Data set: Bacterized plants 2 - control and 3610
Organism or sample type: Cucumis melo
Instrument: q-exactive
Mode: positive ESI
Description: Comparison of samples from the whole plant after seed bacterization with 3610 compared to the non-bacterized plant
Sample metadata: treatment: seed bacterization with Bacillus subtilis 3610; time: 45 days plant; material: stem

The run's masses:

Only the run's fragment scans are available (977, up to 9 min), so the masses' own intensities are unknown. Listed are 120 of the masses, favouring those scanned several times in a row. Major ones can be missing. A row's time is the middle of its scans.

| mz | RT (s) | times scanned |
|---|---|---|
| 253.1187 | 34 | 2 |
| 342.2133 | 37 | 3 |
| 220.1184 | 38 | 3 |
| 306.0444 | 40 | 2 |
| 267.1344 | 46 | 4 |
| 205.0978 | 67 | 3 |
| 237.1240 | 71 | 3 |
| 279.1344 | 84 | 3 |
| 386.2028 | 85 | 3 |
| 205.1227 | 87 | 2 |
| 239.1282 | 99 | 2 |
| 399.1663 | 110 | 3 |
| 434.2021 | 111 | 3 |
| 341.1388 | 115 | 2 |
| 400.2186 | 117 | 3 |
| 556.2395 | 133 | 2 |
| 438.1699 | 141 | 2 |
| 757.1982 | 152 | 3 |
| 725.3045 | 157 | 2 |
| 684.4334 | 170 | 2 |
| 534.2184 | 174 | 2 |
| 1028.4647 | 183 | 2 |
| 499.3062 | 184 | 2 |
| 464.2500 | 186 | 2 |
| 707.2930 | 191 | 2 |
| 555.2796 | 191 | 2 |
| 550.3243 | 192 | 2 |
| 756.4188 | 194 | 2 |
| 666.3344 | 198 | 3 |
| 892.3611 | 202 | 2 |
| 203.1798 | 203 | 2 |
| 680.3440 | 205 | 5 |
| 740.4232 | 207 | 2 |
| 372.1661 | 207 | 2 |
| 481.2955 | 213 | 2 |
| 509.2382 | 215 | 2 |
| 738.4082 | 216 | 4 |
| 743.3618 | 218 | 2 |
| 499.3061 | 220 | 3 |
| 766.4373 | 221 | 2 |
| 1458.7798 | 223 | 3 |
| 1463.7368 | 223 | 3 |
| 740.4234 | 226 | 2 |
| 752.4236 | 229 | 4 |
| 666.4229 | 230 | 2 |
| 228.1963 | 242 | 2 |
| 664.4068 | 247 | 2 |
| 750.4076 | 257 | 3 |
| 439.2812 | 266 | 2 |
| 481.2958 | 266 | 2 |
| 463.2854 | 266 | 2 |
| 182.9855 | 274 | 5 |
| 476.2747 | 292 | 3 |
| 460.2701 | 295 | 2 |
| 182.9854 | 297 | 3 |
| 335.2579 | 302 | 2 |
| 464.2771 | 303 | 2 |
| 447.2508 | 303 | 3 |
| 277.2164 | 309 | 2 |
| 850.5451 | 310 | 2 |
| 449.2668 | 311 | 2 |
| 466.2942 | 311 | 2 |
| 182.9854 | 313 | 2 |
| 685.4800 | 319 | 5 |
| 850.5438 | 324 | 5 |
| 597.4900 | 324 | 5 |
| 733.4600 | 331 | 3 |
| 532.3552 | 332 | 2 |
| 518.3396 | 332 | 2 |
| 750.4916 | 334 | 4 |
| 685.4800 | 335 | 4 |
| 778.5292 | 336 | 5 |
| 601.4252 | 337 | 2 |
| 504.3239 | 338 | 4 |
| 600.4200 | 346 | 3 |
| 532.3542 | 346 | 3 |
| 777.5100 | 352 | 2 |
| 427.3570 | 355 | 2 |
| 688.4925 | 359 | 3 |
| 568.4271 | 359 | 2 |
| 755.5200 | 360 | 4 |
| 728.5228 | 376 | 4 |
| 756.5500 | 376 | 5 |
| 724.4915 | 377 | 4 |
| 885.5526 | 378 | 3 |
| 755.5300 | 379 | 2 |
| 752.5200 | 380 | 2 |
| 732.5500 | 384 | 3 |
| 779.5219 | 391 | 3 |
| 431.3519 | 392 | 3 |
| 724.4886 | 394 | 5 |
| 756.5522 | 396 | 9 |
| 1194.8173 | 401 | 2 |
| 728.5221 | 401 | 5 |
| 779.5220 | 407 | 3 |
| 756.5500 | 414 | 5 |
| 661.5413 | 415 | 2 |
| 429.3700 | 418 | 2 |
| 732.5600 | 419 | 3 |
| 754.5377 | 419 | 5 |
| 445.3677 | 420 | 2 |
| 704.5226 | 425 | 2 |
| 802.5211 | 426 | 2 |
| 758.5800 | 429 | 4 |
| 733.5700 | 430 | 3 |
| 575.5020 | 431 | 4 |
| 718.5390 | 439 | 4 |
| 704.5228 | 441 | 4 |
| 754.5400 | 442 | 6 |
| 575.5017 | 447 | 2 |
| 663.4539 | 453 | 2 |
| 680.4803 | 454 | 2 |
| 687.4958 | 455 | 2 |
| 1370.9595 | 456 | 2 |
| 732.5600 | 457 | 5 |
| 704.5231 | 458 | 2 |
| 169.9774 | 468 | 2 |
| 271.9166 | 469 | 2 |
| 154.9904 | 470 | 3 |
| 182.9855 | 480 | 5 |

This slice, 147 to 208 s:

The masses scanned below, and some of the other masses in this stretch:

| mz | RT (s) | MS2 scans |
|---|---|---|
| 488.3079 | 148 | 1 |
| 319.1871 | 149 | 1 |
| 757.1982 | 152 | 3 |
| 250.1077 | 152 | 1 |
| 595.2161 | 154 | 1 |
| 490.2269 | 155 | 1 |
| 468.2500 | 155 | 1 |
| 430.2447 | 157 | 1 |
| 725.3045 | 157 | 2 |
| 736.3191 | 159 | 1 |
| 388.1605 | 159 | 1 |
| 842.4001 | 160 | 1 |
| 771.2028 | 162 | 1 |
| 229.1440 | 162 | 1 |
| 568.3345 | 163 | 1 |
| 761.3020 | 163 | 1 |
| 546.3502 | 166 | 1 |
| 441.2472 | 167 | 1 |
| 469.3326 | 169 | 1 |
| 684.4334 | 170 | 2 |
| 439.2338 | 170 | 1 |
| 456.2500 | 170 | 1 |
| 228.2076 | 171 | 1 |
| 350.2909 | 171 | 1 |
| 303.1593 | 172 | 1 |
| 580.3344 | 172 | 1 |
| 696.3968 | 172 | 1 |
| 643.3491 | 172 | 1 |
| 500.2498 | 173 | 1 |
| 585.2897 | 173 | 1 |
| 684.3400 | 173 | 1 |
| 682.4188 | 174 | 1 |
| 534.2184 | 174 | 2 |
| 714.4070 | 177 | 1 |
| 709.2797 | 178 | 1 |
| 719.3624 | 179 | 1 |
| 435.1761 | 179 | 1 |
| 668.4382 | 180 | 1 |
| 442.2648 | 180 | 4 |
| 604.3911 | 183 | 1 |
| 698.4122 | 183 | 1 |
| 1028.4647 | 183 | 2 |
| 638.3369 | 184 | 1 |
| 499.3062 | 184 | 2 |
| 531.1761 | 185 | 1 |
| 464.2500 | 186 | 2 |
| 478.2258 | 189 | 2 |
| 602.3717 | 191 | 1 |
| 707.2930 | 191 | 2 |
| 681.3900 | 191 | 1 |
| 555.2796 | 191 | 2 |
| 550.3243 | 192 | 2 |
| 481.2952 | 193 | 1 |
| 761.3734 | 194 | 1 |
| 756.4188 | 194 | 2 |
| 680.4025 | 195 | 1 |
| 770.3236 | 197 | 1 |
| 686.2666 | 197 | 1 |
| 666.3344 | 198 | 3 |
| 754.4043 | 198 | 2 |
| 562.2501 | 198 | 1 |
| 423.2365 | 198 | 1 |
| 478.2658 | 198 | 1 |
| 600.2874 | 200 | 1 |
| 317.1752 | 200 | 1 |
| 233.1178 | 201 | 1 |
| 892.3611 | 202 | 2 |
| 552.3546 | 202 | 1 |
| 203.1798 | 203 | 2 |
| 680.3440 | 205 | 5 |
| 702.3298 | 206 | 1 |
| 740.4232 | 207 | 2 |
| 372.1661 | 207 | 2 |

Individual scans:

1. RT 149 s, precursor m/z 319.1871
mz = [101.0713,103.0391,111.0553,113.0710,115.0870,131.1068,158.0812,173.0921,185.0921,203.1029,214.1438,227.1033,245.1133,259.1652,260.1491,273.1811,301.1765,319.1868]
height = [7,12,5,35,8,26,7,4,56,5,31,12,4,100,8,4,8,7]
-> Best ion formula, uncertain: C14H27N2O6+. Confidence 0.80.
Assigned peaks: 101.0713 C4H9N2O+; 103.0391 C4H7O3+; 111.0553 C5H7N2O+; 113.0710 C5H9N2O+; 115.0870 C5H11N2O+; 131.1068 C7H15O2+ (loss of C7H12N2O4); 158.0812 C7H12NO3+ (loss of C7H15NO3); 185.0921 C8H13N2O3+ (loss of C6H14O3); 203.1029 C8H15N2O4+ (loss of C6H12O2); 214.1438 C11H20NO3+ (loss of C3H7NO3); 245.1133 C10H17N2O5+ (loss of C4H10O); 259.1652 C12H23N2O4+ (loss of C2H4O2); 260.1491 C12H22NO5+ (loss of C2H5NO); 273.1811 C13H25N2O4+ (loss of CH2O2); 301.1765 C14H25N2O5+ (loss of H2O); 319.1868 C14H27N2O6+ (precursor)

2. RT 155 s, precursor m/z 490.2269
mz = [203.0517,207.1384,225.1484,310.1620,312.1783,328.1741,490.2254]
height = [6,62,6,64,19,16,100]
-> Likely formula C20H37NO11 ([M+Na]+, ion C20H37NNaO11+). Confidence 0.95. Likely class: Organooxygen compounds.
Assigned peaks: 207.1384 C13H19O2+; 225.1484 C13H21O3+; 310.1620 C14H25NNaO5+ (loss of C6H12O6); 312.1783 C14H27NNaO5+ (loss of C6H10O6); 328.1741 C14H27NNaO6+ (loss of C6H10O5); 490.2254 C20H37NNaO11+ (precursor)

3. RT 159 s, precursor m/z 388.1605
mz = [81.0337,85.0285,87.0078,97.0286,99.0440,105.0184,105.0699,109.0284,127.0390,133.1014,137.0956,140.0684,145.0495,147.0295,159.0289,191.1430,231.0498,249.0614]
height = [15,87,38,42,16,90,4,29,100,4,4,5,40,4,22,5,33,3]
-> Likely formula C17H22O9 ([M+NH4]+, ion C17H26NO9+). Confidence 0.99.
Assigned peaks: 81.0337 C5H5O+; 85.0285 C4H5O2+; 87.0078 C3H3O3+; 97.0286 C5H5O2+; 99.0440 C5H7O2+; 105.0184 C3H5O4+; 105.0699 C8H9+; 109.0284 C6H5O2+; 127.0390 C6H7O3+; 145.0495 C6H9O4+; 159.0289 C6H7O5+; 191.1430 C13H19O+ (loss of C4H7NO8); 231.0498 C9H11O7+ (loss of C8H15NO2)
Possible structures for C17H22O9 [M+NH4]+ (probability): 0.15 O=C(O)CC(=O)OCC1OC(OCCc2ccccc2)C(O)C(O)C1O (in silico); 0.85 other

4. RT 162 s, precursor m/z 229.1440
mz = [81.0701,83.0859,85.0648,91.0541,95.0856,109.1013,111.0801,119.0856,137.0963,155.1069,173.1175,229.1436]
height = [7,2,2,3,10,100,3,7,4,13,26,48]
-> Likely formula C12H20O4 ([M+H]+, ion C12H21O4+). Confidence 0.92.
Assigned peaks: 81.0701 C6H9+ (loss of C6H12O4); 95.0856 C7H11+ (loss of C5H10O4); 109.1013 C8H13+ (loss of C4H8O4); 119.0856 C9H11+; 155.1069 C9H15O2+ (loss of C3H6O2); 173.1175 C9H17O3+ (loss of C3H4O); 229.1436 C12H21O4+ (precursor)

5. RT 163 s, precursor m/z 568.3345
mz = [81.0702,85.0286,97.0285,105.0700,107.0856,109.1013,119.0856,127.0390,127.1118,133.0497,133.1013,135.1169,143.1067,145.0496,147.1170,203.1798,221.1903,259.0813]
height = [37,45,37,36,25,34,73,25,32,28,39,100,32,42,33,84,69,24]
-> Likely formula C26H46O12 ([M+NH4]+, ion C26H50NO12+). Confidence 0.98.
Assigned peaks: 81.0702 C6H9+; 85.0286 C4H5O2+; 97.0285 C5H5O2+; 105.0700 C8H9+; 107.0856 C8H11+; 109.1013 C8H13+; 119.0856 C9H11+; 127.0390 C6H7O3+; 127.1118 C8H15O+; 133.0497 C5H9O4+; 133.1013 C10H13+; 135.1169 C10H15+; 143.1067 C8H15O2+; 145.0496 C6H9O4+; 147.1170 C11H15+; 203.1798 C15H23+; 221.1903 C15H25O+; 259.0813 C11H15O7+

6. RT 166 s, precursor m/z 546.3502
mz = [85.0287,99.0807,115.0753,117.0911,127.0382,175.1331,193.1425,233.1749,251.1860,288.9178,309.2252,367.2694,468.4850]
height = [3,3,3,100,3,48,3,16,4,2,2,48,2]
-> Likely formula C24H48O12 ([M+NH4]+, ion C24H52NO12+). Confidence 0.94.
Assigned peaks: 117.0911 C6H13O2+; 175.1331 C9H19O3+; 233.1749 C12H25O4+; 367.2694 C18H39O7+ (loss of C6H13NO5)
Possible structures for C24H48O12 [M+NH4]+ (probability): 0.08 CC(CO)OCC(C)OCC(C)OCC(C)OCC(C)OCC(C)OC1OC(CO)C(O)C(O)C1O (in silico); 0.08 CC(O)COC(C)COC(C)COC(C)COC(C)COC(C)COC1OC(CO)C(O)C(O)C1O (in silico); 0.84 other

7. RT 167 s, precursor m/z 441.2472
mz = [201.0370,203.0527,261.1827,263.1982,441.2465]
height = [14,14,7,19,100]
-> Likely formula C21H38O8 ([M+Na]+, ion C21H38NaO8+). Confidence 0.99.
Assigned peaks: 201.0370 C6H10NaO6+; 203.0527 C6H12NaO6+; 261.1827 C15H26NaO2+ (loss of C6H12O6); 263.1982 C15H28NaO2+ (loss of C6H10O6); 441.2465 C21H38NaO8+ (precursor)

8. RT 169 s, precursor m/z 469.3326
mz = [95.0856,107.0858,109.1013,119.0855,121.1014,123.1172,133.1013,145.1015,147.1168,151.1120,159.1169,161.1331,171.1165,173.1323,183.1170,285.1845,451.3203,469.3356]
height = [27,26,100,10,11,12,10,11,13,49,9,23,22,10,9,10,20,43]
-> The ion is C30H45O4+. Confidence 1.00. Likely class: Prenol lipids.
Assigned peaks: 95.0856 C7H11+; 107.0858 C8H11+; 109.1013 C8H13+; 119.0855 C9H11+; 123.1172 C9H15+; 133.1013 C10H13+; 145.1015 C11H13+; 147.1168 C11H15+; 151.1120 C10H15O+; 159.1169 C12H15+; 161.1331 C12H17+; 171.1165 C13H15+; 173.1323 C13H17+; 183.1170 C14H15+; 285.1845 C19H25O2+ (loss of C11H20O2); 451.3203 C30H43O3+ (loss of H2O); 469.3356 C30H45O4+ (precursor)

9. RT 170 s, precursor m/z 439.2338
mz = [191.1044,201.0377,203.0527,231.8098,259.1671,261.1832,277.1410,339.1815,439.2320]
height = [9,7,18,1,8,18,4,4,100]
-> Likely formula C21H36O8 ([M+Na]+, ion C21H36NaO8+). Confidence 0.97. Likely class: Prenol lipids.
Assigned peaks: 191.1044 C10H16NaO2+; 201.0377 C6H10NaO6+; 203.0527 C6H12NaO6+; 259.1671 C15H24NaO2+ (loss of C6H12O6); 261.1832 C15H26NaO2+ (loss of C6H10O6); 277.1410 C14H22NaO4+ (loss of C7H14O4); 339.1815 C18H27O6+; 439.2320 C21H36NaO8+ (precursor)

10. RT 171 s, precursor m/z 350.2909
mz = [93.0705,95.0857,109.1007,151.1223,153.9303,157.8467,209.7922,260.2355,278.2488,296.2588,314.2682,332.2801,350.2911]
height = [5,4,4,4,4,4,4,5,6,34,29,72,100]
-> Likely formula C18H39NO5 ([M+H]+, ion C18H40NO5+). Confidence 0.95.
Assigned peaks: 93.0705 C7H9+; 95.0857 C7H11+; 109.1007 C8H13+; 278.2488 C18H32NO+; 296.2588 C18H34NO2+ (loss of 3 H2O); 314.2682 C18H36NO3+ (loss of 2 H2O); 332.2801 C18H38NO4+ (loss of H2O); 350.2911 C18H40NO5+ (precursor)

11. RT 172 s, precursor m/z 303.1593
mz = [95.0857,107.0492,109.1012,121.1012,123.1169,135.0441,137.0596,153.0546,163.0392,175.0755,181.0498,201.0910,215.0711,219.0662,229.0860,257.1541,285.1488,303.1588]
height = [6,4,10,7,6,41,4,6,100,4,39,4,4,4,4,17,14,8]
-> The ion is C18H23O4+. Confidence 1.00.
Assigned peaks: 95.0857 C7H11+; 107.0492 C7H7O+ (loss of C11H16O3); 109.1012 C8H13+ (loss of C10H10O4); 123.1169 C9H15+ (loss of C9H8O4); 135.0441 C8H7O2+ (loss of C10H16O2); 137.0596 C8H9O2+ (loss of C10H14O2); 153.0546 C8H9O3+ (loss of C10H14O); 163.0392 C9H7O3+ (loss of C9H16O); 175.0755 C11H11O2+ (loss of C7H12O2); 181.0498 C9H9O4+ (loss of C9H14); 201.0910 C13H13O2+ (loss of C5H10O2); 219.0662 C12H11O4+ (loss of C6H12); 229.0860 C14H13O3+ (loss of C4H10O); 257.1541 C17H21O2+ (loss of CH2O2); 285.1488 C18H21O3+ (loss of H2O); 303.1588 C18H23O4+ (precursor)

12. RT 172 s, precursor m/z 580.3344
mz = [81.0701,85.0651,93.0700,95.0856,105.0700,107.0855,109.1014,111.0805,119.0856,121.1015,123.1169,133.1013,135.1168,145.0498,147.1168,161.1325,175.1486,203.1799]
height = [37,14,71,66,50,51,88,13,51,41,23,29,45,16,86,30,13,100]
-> Likely formula C27H46O12 ([M+NH4]+, ion C27H50NO12+). Confidence 0.99. Likely class: Prenol lipids.
Assigned peaks: 81.0701 C6H9+; 85.0651 C5H9O+; 93.0700 C7H9+; 95.0856 C7H11+; 105.0700 C8H9+; 107.0855 C8H11+; 109.1014 C8H13+; 111.0805 C7H11O+; 119.0856 C9H11+; 123.1169 C9H15+; 133.1013 C10H13+; 135.1168 C10H15+; 145.0498 C6H9O4+; 147.1168 C11H15+; 161.1325 C12H17+; 175.1486 C13H19+; 203.1799 C15H23+

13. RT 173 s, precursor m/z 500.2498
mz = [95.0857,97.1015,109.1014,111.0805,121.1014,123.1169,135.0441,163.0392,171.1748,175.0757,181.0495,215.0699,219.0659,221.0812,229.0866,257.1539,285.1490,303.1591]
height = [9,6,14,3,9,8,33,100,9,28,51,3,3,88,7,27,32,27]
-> Likely formula C24H34O10 ([M+NH4]+, ion C24H38NO10+). Confidence 0.98.
Assigned peaks: 95.0857 C7H11+; 97.1015 C7H13+; 109.1014 C8H13+; 123.1169 C9H15+; 135.0441 C8H7O2+; 163.0392 C9H7O3+; 171.1748 C11H23O+; 175.0757 C11H11O2+; 181.0495 C9H9O4+; 221.0812 C12H13O4+; 229.0866 C14H13O3+; 257.1539 C17H21O2+; 303.1591 C18H23O4+ (loss of C6H15NO6)

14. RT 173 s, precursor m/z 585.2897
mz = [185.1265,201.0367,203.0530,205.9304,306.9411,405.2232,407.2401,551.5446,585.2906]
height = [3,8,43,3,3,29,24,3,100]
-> Comes out with scan 12, and together they fit one molecule, C27H46O12, as [M+NH4]+ there and [M+Na]+ here. So this ion is probably C27H46NaO12+.
Assigned peaks: 201.0367 C6H10NaO6+; 203.0530 C6H12NaO6+; 405.2232 C21H34NaO6+ (loss of C6H12O6); 407.2401 C21H36NaO6+ (loss of C6H10O6); 585.2906 C27H46NaO12+ (precursor)

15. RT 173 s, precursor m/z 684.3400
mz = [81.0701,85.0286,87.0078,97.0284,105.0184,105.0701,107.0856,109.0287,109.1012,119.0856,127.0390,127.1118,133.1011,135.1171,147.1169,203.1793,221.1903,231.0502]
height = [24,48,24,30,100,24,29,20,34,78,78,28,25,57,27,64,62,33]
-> Likely formula C30H50O16 ([M+NH4]+, ion C30H54NO16+). Confidence 0.99.
Assigned peaks: 81.0701 C6H9+; 85.0286 C4H5O2+; 87.0078 C3H3O3+; 97.0284 C5H5O2+; 105.0184 C3H5O4+; 105.0701 C8H9+; 107.0856 C8H11+; 109.0287 C6H5O2+; 109.1012 C8H13+; 119.0856 C9H11+; 127.0390 C6H7O3+; 127.1118 C8H15O+; 133.1011 C10H13+; 135.1171 C10H15+; 147.1169 C11H15+; 203.1793 C15H23+; 221.1903 C15H25O+; 231.0502 C9H11O7+

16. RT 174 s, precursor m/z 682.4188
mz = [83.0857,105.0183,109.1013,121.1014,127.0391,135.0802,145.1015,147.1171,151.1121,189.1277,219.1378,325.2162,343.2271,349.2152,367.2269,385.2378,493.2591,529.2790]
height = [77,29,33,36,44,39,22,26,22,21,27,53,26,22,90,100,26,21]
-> Likely formula C36H56O11 ([M+NH4]+, ion C36H60NO11+). Confidence 0.94.
Assigned peaks: 83.0857 C6H11+; 105.0183 C3H5O4+; 109.1013 C8H13+; 127.0391 C6H7O3+; 135.0802 C9H11O+; 145.1015 C11H13+; 147.1171 C11H15+; 151.1121 C10H15O+; 189.1277 C13H17O+; 219.1378 C14H19O2+; 325.2162 C22H29O2+; 343.2271 C22H31O3+; 349.2152 C24H29O2+; 367.2269 C24H31O3+; 385.2378 C24H33O4+

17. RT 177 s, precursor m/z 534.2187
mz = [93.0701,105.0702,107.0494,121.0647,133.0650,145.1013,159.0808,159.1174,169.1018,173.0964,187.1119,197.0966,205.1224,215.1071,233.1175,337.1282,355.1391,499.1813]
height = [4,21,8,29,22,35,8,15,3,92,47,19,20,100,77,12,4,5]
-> Likely formula C23H32O13 ([M+NH4]+, ion C23H36NO13+). Confidence 1.00.
Assigned peaks: 105.0702 C8H9+; 107.0494 C7H7O+; 121.0647 C8H9O+; 133.0650 C9H9O+; 145.1013 C11H13+; 159.0808 C11H11O+; 159.1174 C12H15+; 173.0964 C12H13O+; 187.1119 C13H15O+; 197.0966 C14H13O+; 205.1224 C13H17O2+; 215.1071 C14H15O2+; 233.1175 C14H17O3+; 337.1282 C17H21O7+ (loss of C6H15NO6); 355.1391 C17H23O8+ (loss of C6H13NO5); 499.1813 C23H31O12+ (loss of H2O + NH3)

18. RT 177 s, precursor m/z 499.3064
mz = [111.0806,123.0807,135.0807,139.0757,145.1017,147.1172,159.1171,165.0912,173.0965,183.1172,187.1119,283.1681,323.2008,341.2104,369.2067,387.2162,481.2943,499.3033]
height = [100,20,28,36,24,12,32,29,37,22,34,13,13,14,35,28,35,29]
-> The ion is C30H43O6+. Confidence 1.00.
Assigned peaks: 111.0806 C7H11O+; 123.0807 C8H11O+; 135.0807 C9H11O+; 139.0757 C8H11O2+; 145.1017 C11H13+; 147.1172 C11H15+; 159.1171 C12H15+; 165.0912 C10H13O2+; 173.0965 C12H13O+; 183.1172 C14H15+; 187.1119 C13H15O+; 323.2008 C22H27O2+ (loss of C8H16O4); 341.2104 C22H29O3+ (loss of C8H14O3); 369.2067 C23H29O4+ (loss of C7H14O2); 387.2162 C23H31O5+ (loss of C7H12O); 481.2943 C30H41O5+ (loss of H2O); 499.3033 C30H43O6+ (precursor)

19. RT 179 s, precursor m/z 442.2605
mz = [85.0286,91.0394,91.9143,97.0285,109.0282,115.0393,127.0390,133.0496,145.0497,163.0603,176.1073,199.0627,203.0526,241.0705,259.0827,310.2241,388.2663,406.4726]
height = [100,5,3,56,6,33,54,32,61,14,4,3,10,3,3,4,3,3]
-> Small ions: 127.0390 C6H7O3+, 115.0393 C5H7O3+, 97.0285 C5H5O2+, 85.0286 C4H5O2+. Tentative formulas, best first: C23H40NO5S+ 0.09.

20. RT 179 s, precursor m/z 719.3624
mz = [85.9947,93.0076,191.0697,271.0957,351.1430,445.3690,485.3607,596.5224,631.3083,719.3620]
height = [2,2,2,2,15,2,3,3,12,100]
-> Tentatively CC1(C)C(=O)C(OC2OC(CO)C(O)C(O)C2O)CC2C1=CCC1C2(C)C(=O)CC2(C)C(C(C)(O)C(=O)CC(O)C(C)(C)O)C(O)CC12C or a related isomer (C36H56O13, [M+Na]+). Confidence 0.58.
Assigned peaks: 191.0697 C11H11O3+; 271.0957 C16H15O4+; 445.3690 C29H49O3+; 631.3083 C32H48NaO11+ (loss of C4H8O2); 719.3620 C36H56NaO13+ (precursor)

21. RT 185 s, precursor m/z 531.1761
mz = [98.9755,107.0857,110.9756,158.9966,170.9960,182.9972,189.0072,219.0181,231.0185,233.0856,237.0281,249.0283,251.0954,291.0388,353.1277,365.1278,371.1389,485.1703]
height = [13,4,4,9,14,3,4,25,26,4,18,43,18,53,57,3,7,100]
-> Losses from the precursor: CH2O2 to 485.1703. Tentative formulas, best first: C21H31N4O10S+ 0.09.

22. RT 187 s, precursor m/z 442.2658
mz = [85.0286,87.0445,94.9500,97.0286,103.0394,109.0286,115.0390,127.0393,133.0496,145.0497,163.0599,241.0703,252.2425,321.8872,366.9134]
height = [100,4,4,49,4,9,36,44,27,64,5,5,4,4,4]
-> CCCCCCCCOC1OC(COC2OCC(O)C(O)C2O)C(O)C(O)C1O or a close isomer (C19H36O10, [M+NH4]+). Confidence 0.95.
Assigned peaks: 85.0286 C4H5O2+; 97.0286 C5H5O2+; 103.0394 C4H7O3+; 109.0286 C6H5O2+; 115.0390 C5H7O3+; 127.0393 C6H7O3+; 133.0496 C5H9O4+; 145.0497 C6H9O4+; 163.0599 C6H11O5+; 241.0703 C11H13O6+
Possible structures for C19H36O10 [M+NH4]+ (probability): 0.14 CCCCCCCCOC1OC(COC2OCC(O)C(O)C2O)C(O)C(O)C1O; 0.86 other

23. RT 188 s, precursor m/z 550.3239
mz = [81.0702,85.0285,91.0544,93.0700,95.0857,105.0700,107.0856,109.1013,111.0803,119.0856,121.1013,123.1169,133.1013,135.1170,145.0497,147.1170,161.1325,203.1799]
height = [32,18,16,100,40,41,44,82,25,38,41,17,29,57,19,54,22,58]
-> Likely formula C26H44O11 ([M+NH4]+, ion C26H48NO11+). Confidence 0.96. Likely class: Prenol lipids.
Assigned peaks: 81.0702 C6H9+; 85.0285 C4H5O2+; 91.0544 C7H7+; 93.0700 C7H9+; 95.0857 C7H11+; 105.0700 C8H9+; 107.0856 C8H11+; 109.1013 C8H13+; 111.0803 C7H11O+; 119.0856 C9H11+; 123.1169 C9H15+; 133.1013 C10H13+; 135.1170 C10H15+; 145.0497 C6H9O4+; 147.1170 C11H15+; 161.1325 C12H17+; 203.1799 C15H23+

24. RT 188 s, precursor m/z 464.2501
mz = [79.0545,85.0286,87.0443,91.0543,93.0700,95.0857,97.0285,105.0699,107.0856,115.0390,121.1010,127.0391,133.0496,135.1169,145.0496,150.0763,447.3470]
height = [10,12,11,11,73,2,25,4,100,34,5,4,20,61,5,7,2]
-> [M+NH4]+ of C21H34O10; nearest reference CC1(C)C2CC=C(COC3OC(COC4OCC(O)(CO)C4O)C(O)C(O)C3O)C1C2, or a close isomer. Class: Prenol lipids.
Assigned peaks: 79.0545 C6H7+; 85.0286 C4H5O2+; 87.0443 C4H7O2+; 91.0543 C7H7+; 93.0700 C7H9+; 95.0857 C7H11+; 97.0285 C5H5O2+; 105.0699 C8H9+; 107.0856 C8H11+; 115.0390 C5H7O3+; 127.0391 C6H7O3+; 133.0496 C5H9O4+; 135.1169 C10H15+; 145.0496 C6H9O4+; 150.0763 C5H12NO4+

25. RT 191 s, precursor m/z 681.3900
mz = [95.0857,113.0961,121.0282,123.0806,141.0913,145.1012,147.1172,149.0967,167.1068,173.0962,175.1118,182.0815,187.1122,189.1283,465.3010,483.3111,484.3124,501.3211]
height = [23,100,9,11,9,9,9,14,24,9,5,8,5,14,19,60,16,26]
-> Tentatively CC(C)(O)CCC(=O)C(C)(O)C1C(O)CC2(C)C3CC=C4C(CC(OC5OC(CO)C(O)C(O)C5O)C(=O)C4(C)C)C3(C)C(=O)CC12C or a related isomer (C36H56O12, [M+H]+). Confidence 0.51. Likely class: Steroids and steroid derivatives.
Assigned peaks: 95.0857 C7H11+; 113.0961 C7H13O+; 121.0282 C7H5O2+; 123.0806 C8H11O+; 141.0913 C8H13O2+; 145.1012 C11H13+; 147.1172 C11H15+; 149.0967 C10H13O+; 167.1068 C10H15O2+; 173.0962 C12H13O+; 175.1118 C12H15O+; 187.1122 C13H15O+; 189.1283 C13H17O+; 483.3111 C30H43O5+ (loss of C6H14O7); 501.3211 C30H45O6+ (loss of C6H12O6)

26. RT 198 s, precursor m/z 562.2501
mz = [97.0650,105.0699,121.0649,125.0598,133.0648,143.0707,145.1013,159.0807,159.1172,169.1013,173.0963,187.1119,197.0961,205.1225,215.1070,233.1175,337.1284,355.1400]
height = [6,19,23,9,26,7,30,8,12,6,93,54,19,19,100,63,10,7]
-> Likely formula C25H36O13 ([M+NH4]+, ion C25H40NO13+). Confidence 0.87.
Assigned peaks: 97.0650 C6H9O+; 105.0699 C8H9+; 121.0649 C8H9O+; 125.0598 C7H9O2+; 133.0648 C9H9O+; 143.0707 C7H11O3+; 145.1013 C11H13+; 159.0807 C11H11O+; 159.1172 C12H15+; 169.1013 C13H13+; 173.0963 C12H13O+; 187.1119 C13H15O+; 197.0961 C14H13O+; 205.1225 C13H17O2+; 215.1070 C14H15O2+; 233.1175 C14H17O3+; 337.1284 C17H21O7+; 355.1400 C17H23O8+

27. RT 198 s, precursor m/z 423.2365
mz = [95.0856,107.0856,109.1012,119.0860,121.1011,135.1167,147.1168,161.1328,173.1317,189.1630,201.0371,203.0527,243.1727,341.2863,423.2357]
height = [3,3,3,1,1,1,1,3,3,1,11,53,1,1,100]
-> Likely formula C21H36O7 ([M+Na]+, ion C21H36NaO7+). Confidence 0.90.
Assigned peaks: 95.0856 C7H11+; 107.0856 C8H11+; 109.1012 C8H13+; 161.1328 C12H17+; 173.1317 C13H17+; 201.0371 C6H10NaO6+; 203.0527 C6H12NaO6+; 423.2357 C21H36NaO7+ (precursor)

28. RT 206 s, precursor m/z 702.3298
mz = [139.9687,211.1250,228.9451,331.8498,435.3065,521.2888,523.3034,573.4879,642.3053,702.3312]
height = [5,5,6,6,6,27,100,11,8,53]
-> Best ion formula, uncertain: C35H53NNaO10S+. Confidence 0.64.
Assigned peaks: 642.3053 C33H49NNaO8S+ (loss of C2H4O2); 702.3312 C35H53NNaO10S+ (precursor)

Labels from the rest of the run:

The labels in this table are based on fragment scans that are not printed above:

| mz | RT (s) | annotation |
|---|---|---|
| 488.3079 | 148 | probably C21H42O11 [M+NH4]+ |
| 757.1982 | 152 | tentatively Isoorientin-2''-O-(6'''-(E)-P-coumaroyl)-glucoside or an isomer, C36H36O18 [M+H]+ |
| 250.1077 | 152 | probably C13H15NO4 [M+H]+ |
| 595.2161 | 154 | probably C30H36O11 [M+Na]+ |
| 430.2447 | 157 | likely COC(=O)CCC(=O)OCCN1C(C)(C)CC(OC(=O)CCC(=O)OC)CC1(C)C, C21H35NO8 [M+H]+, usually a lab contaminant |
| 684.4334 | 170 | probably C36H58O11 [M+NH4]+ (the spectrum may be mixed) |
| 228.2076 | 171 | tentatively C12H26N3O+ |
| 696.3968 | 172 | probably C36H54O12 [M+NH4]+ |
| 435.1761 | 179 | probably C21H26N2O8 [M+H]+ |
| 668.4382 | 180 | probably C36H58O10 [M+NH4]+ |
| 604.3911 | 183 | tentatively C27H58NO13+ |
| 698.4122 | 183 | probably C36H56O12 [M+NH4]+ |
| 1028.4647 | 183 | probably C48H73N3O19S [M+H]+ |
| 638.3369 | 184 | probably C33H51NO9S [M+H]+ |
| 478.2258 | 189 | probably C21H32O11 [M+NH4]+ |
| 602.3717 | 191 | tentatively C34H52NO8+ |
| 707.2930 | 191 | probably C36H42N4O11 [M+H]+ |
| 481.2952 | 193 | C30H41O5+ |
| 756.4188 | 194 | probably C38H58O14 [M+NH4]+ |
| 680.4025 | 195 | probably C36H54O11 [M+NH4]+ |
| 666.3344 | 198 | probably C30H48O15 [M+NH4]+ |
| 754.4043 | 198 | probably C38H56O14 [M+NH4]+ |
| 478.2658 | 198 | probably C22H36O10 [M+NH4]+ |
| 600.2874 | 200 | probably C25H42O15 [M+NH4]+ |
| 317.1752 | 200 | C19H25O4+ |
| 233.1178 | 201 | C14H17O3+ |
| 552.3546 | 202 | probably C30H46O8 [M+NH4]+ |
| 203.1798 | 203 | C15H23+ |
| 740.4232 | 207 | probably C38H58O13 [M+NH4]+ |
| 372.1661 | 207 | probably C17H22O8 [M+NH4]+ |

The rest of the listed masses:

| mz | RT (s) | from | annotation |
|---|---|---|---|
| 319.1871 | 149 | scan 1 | tentatively C14H27N2O6+ |
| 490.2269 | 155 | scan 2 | probably C20H37NO11 [M+Na]+ |
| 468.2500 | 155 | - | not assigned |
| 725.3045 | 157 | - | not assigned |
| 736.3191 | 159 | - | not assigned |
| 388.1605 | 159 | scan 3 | probably C17H22O9 [M+NH4]+ |
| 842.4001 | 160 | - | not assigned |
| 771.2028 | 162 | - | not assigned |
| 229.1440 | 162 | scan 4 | probably C12H20O4 [M+H]+ |
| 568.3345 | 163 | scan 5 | probably C26H46O12 [M+NH4]+ |
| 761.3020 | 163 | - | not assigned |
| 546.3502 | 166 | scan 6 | probably C24H48O12 [M+NH4]+ |
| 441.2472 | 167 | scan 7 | probably C21H38O8 [M+Na]+ |
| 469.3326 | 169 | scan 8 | C30H45O4+ |
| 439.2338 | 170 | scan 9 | probably C21H36O8 [M+Na]+ |
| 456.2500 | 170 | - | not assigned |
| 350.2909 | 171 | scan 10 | probably C18H39NO5 [M+H]+ |
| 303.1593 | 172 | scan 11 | C18H23O4+ |
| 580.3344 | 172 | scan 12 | probably C27H46O12 [M+NH4]+ |
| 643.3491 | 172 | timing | probably [M+H-2H2O]+ of the molecule that gives 696.3968 (C36H54O12) |
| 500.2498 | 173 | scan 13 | probably C24H34O10 [M+NH4]+ |
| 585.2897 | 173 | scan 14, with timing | probably [M+Na]+ of the molecule that gives 580.3344 (C27H46O12) |
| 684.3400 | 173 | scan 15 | probably C30H50O16 [M+NH4]+ |
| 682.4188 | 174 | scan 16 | probably C36H56O11 [M+NH4]+ |
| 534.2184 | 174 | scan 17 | probably C23H32O13 [M+NH4]+ |
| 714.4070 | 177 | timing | probably [M+NH4]+ of the molecule that gives 719.3624 (C36H56O13) |
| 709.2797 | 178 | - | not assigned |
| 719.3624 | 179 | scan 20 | tentatively CC1(C)C(=O)C(OC2OC(CO)C(O)C(O)C2O)CC2C1=CCC1C2(C)C(=O)CC2(C)C(C(C)(O)C(=O)CC(O)C(C)(C)O)C(O)CC12C or an isomer, C36H56O13 [M+Na]+ |
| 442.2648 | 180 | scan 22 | CCCCCCCCOC1OC(COC2OCC(O)C(O)C2O)C(O)C(O)C1O or an isomer, C19H36O10 [M+NH4]+ |
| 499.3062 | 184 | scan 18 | C30H43O6+ |
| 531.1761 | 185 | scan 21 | not assigned |
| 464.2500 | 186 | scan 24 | tentatively CC1(C)C2CC=C(COC3OC(COC4OCC(O)(CO)C4O)C(O)C(O)C3O)C1C2 or an isomer, C21H34O10 [M+NH4]+ |
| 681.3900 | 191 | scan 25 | tentatively CC(C)(O)CCC(=O)C(C)(O)C1C(O)CC2(C)C3CC=C4C(CC(OC5OC(CO)C(O)C(O)C5O)C(=O)C4(C)C)C3(C)C(=O)CC12C or an isomer, C36H56O12 [M+H]+ |
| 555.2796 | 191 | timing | probably [M+Na]+ of the molecule that gives 550.3243 (C26H44O11) |
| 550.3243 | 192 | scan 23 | probably C26H44O11 [M+NH4]+ |
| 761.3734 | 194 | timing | probably [M+Na]+ of the molecule that gives 756.4188 (C38H58O14) |
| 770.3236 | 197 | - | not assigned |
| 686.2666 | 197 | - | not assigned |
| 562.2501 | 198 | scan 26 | probably C25H36O13 [M+NH4]+ |
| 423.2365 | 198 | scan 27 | probably C21H36O7 [M+Na]+ |
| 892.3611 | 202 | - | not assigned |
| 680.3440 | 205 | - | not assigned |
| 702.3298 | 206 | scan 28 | tentatively C35H53NNaO10S+ |

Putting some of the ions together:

- At 172 s, 2 masses probably come from one molecule, C27H46O12: 580.3344 [M+NH4]+ and 585.2897 [M+Na]+.
- At 172 s, 2 masses probably come from one molecule, C36H54O12: 696.3968 [M+NH4]+ and 643.3491 [M+H-2H2O]+.
- At 179 s, 2 masses probably come from one molecule, tentatively CC1(C)C(=O)C(OC2OC(CO)C(O)C(O)C2O)CC2C1=CCC1C2(C)C(=O)CC2(C)C(C(C)(O)C(=O)CC(O)C(C)(C)O)C(O)CC12C or an isomer (C36H56O13): 719.3624 [M+Na]+ and 714.4070 [M+NH4]+.
- At 192 s, 2 masses probably come from one molecule, C26H44O11: 550.3243 [M+NH4]+ and 555.2796 [M+Na]+.
- At 194 s, 2 masses probably come from one molecule, C38H58O14: 756.4188 [M+NH4]+ and 761.3734 [M+Na]+.